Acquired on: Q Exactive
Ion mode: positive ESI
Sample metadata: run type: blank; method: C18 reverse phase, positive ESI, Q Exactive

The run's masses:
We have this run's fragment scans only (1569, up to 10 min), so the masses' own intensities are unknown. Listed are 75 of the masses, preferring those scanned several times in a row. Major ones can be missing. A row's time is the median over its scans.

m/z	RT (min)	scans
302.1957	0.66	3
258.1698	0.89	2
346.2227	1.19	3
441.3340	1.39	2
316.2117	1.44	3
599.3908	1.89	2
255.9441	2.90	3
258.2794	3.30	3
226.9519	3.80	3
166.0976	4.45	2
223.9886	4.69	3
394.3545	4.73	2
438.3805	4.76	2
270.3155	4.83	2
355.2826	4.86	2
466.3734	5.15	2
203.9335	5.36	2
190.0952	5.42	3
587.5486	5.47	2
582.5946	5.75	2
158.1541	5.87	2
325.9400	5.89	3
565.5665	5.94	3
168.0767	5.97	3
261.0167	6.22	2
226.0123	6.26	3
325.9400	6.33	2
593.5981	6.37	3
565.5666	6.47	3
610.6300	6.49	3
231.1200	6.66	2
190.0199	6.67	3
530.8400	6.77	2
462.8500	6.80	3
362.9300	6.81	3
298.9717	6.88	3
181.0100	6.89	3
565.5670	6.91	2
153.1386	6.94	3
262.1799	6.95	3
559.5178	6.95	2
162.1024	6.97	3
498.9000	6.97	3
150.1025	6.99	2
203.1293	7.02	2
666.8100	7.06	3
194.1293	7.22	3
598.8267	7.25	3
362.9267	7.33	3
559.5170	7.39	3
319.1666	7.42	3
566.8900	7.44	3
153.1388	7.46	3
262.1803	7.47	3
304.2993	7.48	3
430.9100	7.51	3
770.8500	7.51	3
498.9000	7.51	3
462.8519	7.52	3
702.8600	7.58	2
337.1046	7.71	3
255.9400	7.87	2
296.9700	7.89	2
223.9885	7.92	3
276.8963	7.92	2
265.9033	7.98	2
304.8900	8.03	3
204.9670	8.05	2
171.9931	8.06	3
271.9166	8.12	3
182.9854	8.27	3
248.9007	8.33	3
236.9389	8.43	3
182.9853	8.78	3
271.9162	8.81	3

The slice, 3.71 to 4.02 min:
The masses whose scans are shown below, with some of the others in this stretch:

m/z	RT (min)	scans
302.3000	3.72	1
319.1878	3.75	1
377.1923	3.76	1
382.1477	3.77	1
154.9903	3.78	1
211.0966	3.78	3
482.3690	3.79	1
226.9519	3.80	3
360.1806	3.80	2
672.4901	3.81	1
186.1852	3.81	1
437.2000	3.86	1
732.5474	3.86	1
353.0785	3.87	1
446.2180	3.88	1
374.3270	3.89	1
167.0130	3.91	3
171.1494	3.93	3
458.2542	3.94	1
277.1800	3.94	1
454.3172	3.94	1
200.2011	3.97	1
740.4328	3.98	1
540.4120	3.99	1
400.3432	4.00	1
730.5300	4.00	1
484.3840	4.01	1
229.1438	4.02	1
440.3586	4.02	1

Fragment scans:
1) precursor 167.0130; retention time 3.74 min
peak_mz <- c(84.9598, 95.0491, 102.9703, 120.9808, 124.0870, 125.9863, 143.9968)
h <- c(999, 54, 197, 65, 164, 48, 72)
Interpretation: Likely calcium adduct ion: CaC5H7N2O2+.

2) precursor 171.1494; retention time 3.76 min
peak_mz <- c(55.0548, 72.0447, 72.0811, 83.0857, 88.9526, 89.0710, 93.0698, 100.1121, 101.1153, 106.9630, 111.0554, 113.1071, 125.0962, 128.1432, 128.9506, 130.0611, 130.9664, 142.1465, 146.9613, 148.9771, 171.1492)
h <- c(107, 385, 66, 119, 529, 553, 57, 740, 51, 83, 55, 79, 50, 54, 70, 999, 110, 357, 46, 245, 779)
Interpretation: Likely formula C9H18N2O ([M+H]+, ion C9H19N2O+).
Fragment ions: 55.0548: C4H7+ loss of C5H12N2O; 72.0447: C3H6NO+ loss of C6H13N; 72.0811: C4H10N+ loss of C5H9NO; 83.0857: C6H11+ loss of C3H8N2O; 89.0710: C3H9N2O+ loss of C6H10; 93.0698: C7H9+; 100.1121: C6H14N+ loss of C3H5NO; 113.1071: C6H13N2+ loss of C3H6O; 125.0962: C8H13O+ loss of CH6N2; 128.1432: C8H18N+ loss of HNCO; 171.1492: C9H19N2O+ precursor
Candidates for C9H18N2O [M+H]+, with the chance of each: 2-amino-N-cyclohexylpropanamide, CC(N)C(=O)NC1CCCCC1: 0.25; 1-Cyclohexyl-3-ethylurea, CCNC(=O)NC1CCCCC1: 0.12; not listed: 0.63

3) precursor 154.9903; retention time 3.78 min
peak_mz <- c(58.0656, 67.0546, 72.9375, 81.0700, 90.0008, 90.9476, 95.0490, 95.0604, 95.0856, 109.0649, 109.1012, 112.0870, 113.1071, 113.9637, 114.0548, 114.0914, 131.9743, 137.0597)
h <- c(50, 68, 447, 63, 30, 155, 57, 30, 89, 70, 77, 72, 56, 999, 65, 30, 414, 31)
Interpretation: Reads as inorganic or metal-containing ion.

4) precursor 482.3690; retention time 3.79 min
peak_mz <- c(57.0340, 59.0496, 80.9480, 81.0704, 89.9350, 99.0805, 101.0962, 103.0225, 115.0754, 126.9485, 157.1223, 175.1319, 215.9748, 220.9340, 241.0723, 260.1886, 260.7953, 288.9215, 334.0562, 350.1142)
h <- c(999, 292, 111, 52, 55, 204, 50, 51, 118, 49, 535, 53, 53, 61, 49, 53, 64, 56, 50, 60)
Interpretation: Likely formula C24H48O8 ([M+NH4]+, ion C24H52NO8+). Likely class: Organooxygen compounds.
Fragment ions: 57.0340: C3H5O+; 59.0496: C3H7O+; 81.0704: C6H9+; 99.0805: C6H11O+; 101.0962: C6H13O+; 115.0754: C6H11O2+; 157.1223: C9H17O2+
Candidates for C24H48O8 [M+NH4]+, with the chance of each: C=CCOCC(C)OCC(C)OCC(C)OCC(C)OCC(C)OCC(C)OCC(C)O (in silico): 0.22; not listed: 0.78

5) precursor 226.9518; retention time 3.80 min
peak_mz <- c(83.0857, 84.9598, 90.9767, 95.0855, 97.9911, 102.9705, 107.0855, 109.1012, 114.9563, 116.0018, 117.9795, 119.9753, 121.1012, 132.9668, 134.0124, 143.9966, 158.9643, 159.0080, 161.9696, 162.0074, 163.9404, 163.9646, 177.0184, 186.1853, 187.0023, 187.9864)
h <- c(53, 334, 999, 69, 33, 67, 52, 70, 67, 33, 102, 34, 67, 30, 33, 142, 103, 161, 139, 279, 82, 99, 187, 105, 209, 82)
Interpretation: Reads as salt cluster ion.

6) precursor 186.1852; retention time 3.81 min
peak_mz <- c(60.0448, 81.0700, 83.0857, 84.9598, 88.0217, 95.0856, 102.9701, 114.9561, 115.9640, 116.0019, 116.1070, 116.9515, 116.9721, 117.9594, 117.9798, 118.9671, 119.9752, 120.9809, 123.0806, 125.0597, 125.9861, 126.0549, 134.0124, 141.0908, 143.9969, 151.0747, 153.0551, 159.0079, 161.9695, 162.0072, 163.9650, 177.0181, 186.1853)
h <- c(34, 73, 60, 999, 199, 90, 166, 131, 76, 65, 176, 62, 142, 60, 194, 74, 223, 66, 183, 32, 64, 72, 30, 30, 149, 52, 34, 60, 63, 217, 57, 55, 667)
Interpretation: Likely formula C11H23NO ([M+H]+, ion C11H24NO+). Much of the strong signal is not assigned to this ion.

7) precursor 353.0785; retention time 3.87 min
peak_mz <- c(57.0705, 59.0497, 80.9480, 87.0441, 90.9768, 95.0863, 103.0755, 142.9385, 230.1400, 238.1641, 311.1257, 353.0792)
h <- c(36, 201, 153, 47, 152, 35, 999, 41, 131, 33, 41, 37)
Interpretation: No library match. Ranked ion formulas (unconfirmed): C17H18ClO6+ 0.19. Small ions: 103.0755 C5H11O2+, 59.0497 C3H7O+.

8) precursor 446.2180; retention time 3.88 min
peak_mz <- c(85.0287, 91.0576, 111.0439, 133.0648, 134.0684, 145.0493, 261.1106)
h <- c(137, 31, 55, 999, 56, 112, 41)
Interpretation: Likely formula C24H28O7 ([M+NH4]+, ion C24H32NO7+).
Fragment ions: 85.0287: C4H5O2+; 111.0439: C6H7O2+; 133.0648: C9H9O+; 145.0493: C6H9O4+

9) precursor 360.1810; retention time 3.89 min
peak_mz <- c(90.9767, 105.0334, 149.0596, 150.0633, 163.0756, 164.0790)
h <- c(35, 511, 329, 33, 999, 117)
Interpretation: [M+NH4]+ of C20H22O5; best candidate, uncertain: Di(propylene glycol) dibenzoate, CC(COCC(C)OC(=O)c1ccccc1)OC(=O)c1ccccc1. Likely class: Benzene and substituted derivatives.
Fragment ions: 105.0334: C7H5O+; 149.0596: C9H9O2+; 163.0756: C10H11O2+ loss of C10H15NO3
Candidates for C20H22O5 [M+NH4]+, with the chance of each: Di(propylene glycol) dibenzoate, CC(COCC(C)OC(=O)c1ccccc1)OC(=O)c1ccccc1: 0.61; 2-(2-benzoyloxypropoxy)propyl benzoate, CC(COC(=O)c1ccccc1)OCC(C)OC(=O)c1ccccc1: 0.14; 2-(1-benzoyloxypropan-2-yloxy)propyl benzoate, CC(COC(=O)c1ccccc1)OC(C)COC(=O)c1ccccc1: 0.06; 3-(3-benzoyloxypropoxy)propyl benzoate, O=C(OCCCOCCCOC(=O)c1ccccc1)c1ccccc1: 0.04; not listed: 0.15

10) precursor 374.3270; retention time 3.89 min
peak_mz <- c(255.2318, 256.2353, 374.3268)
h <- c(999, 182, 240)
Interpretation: [M]+ of C21H44NO4; a weak lead is bis(2-hydroxyethyl)-methyl-(2-tetradecanoyloxyethyl)azanium, CCCCCCCCCCCCCC(=O)OCC[N+](C)(CCO)CCO or something close to it.
Fragment ions: 255.2318: C16H31O2+ loss of C5H13NO2; 374.3268: C21H44NO4+ precursor

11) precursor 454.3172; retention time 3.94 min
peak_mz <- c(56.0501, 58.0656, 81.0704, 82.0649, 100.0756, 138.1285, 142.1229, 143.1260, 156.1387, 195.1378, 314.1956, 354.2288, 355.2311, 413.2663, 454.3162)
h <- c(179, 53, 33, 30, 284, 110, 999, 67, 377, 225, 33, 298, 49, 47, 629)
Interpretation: Likely formula C25H43NO6 ([M+H]+, ion C25H44NO6+).
Fragment ions: 56.0501: C3H6N+; 58.0656: C3H8N+; 100.0756: C5H10NO+; 138.1285: C9H16N+; 142.1229: C8H16NO+; 156.1387: C9H18NO+; 195.1378: C12H19O2+; 354.2288: C19H32NO5+ loss of C6H12O; 454.3162: C25H44NO6+ precursor

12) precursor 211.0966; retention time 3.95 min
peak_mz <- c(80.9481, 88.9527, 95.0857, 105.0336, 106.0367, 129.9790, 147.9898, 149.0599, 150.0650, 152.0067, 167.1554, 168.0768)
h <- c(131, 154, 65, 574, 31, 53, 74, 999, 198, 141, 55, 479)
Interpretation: [M+H]+ of C11H14O4; best candidate, uncertain: 2-(2-Hydroxyethoxy)ethyl benzoate, O=C(OCCOCCO)c1ccccc1. Likely class: Benzene and substituted derivatives.
Fragment ions: 95.0857: C7H11+ loss of C4H4O4; 105.0336: C7H5O+ loss of C4H10O3; 149.0599: C9H9O2+ loss of C2H6O2
Candidates for C11H14O4 [M+H]+, with the chance of each: 2-(2-Hydroxyethoxy)ethyl benzoate, O=C(OCCOCCO)c1ccccc1: 0.56; not listed: 0.44

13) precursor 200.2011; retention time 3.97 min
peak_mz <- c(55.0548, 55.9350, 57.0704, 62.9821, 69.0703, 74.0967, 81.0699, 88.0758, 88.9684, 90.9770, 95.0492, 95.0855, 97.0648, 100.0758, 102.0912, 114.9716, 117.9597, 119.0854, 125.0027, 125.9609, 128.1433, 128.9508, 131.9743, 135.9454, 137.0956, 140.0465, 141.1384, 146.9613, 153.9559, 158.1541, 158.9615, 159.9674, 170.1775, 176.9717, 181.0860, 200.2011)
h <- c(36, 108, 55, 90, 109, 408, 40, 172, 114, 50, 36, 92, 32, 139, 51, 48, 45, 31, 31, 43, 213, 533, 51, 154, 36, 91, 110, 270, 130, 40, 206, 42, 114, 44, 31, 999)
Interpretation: Likely formula C12H25NO ([M+H]+, ion C12H26NO+).

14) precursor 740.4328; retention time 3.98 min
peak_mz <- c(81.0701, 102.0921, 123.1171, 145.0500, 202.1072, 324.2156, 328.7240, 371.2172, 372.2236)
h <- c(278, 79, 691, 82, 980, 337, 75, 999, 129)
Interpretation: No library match. No confident formula. Small ions: 123.1171 C9H15+, 102.0921 C5H12NO+, 81.0701 C6H9+.

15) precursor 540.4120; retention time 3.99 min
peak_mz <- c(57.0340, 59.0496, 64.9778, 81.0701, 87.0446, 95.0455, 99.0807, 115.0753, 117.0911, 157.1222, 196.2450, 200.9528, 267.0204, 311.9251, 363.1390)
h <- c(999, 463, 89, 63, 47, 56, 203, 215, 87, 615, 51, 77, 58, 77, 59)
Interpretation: Likely formula C27H54O9 ([M+NH4]+, ion C27H58NO9+). Likely class: Organooxygen compounds.
Fragment ions: 57.0340: C3H5O+; 59.0496: C3H7O+; 81.0701: C6H9+; 87.0446: C4H7O2+; 99.0807: C6H11O+; 115.0753: C6H11O2+; 117.0911: C6H13O2+; 157.1222: C9H17O2+
Candidates for C27H54O9 [M+NH4]+, with the chance of each: C=CCOCC(C)OCC(C)OCC(C)OCC(C)OCC(C)OCC(C)OCC(C)OCC(C)O (in silico): 0.19; C=CCOC(C)COC(C)COC(C)COC(C)COC(C)COC(C)COC(C)COC(C)CO (in silico): 0.03; not listed: 0.78

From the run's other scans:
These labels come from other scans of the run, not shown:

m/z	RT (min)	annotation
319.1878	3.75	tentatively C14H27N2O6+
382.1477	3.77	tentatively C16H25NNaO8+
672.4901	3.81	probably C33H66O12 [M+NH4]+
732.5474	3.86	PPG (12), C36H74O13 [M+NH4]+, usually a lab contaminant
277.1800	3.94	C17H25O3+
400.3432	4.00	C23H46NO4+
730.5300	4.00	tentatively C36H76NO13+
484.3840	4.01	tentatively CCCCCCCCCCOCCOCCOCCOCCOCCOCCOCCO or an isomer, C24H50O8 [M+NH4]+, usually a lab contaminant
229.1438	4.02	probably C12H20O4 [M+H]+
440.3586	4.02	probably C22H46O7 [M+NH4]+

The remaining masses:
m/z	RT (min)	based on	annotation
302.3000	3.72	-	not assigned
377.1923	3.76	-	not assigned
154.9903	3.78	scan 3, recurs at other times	probably an inorganic or metal-containing ion (perhaps background, or a peak's tail)
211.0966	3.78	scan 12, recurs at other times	tentatively 2-(2-Hydroxyethoxy)ethyl benzoate, C11H14O4 [M+H]+, usually a lab contaminant (perhaps background, or a peak's tail)
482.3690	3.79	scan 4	probably C24H48O8 [M+NH4]+
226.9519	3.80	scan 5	probably a salt cluster ion
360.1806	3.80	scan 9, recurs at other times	tentatively Di(propylene glycol) dibenzoate, C20H22O5 [M+NH4]+, usually a lab contaminant (perhaps background, or a peak's tail)
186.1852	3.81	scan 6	probably C11H23NO [M+H]+ (the spectrum may be mixed)
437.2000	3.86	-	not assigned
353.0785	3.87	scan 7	not assigned
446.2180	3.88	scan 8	probably C24H28O7 [M+NH4]+
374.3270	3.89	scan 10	tentatively bis(2-hydroxyethyl)-methyl-(2-tetradecanoyloxyethyl)azanium or an isomer, C21H44NO4 [M]+, usually a lab contaminant
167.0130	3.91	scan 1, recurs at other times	probably a calcium adduct ion (perhaps background, or a peak's tail)
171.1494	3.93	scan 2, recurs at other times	probably C9H18N2O [M+H]+ (perhaps background, or a peak's tail)
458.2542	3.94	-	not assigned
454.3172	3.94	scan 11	probably C25H43NO6 [M+H]+
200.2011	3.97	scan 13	probably C12H25NO [M+H]+
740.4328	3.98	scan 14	not assigned
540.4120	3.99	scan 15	probably C27H54O9 [M+NH4]+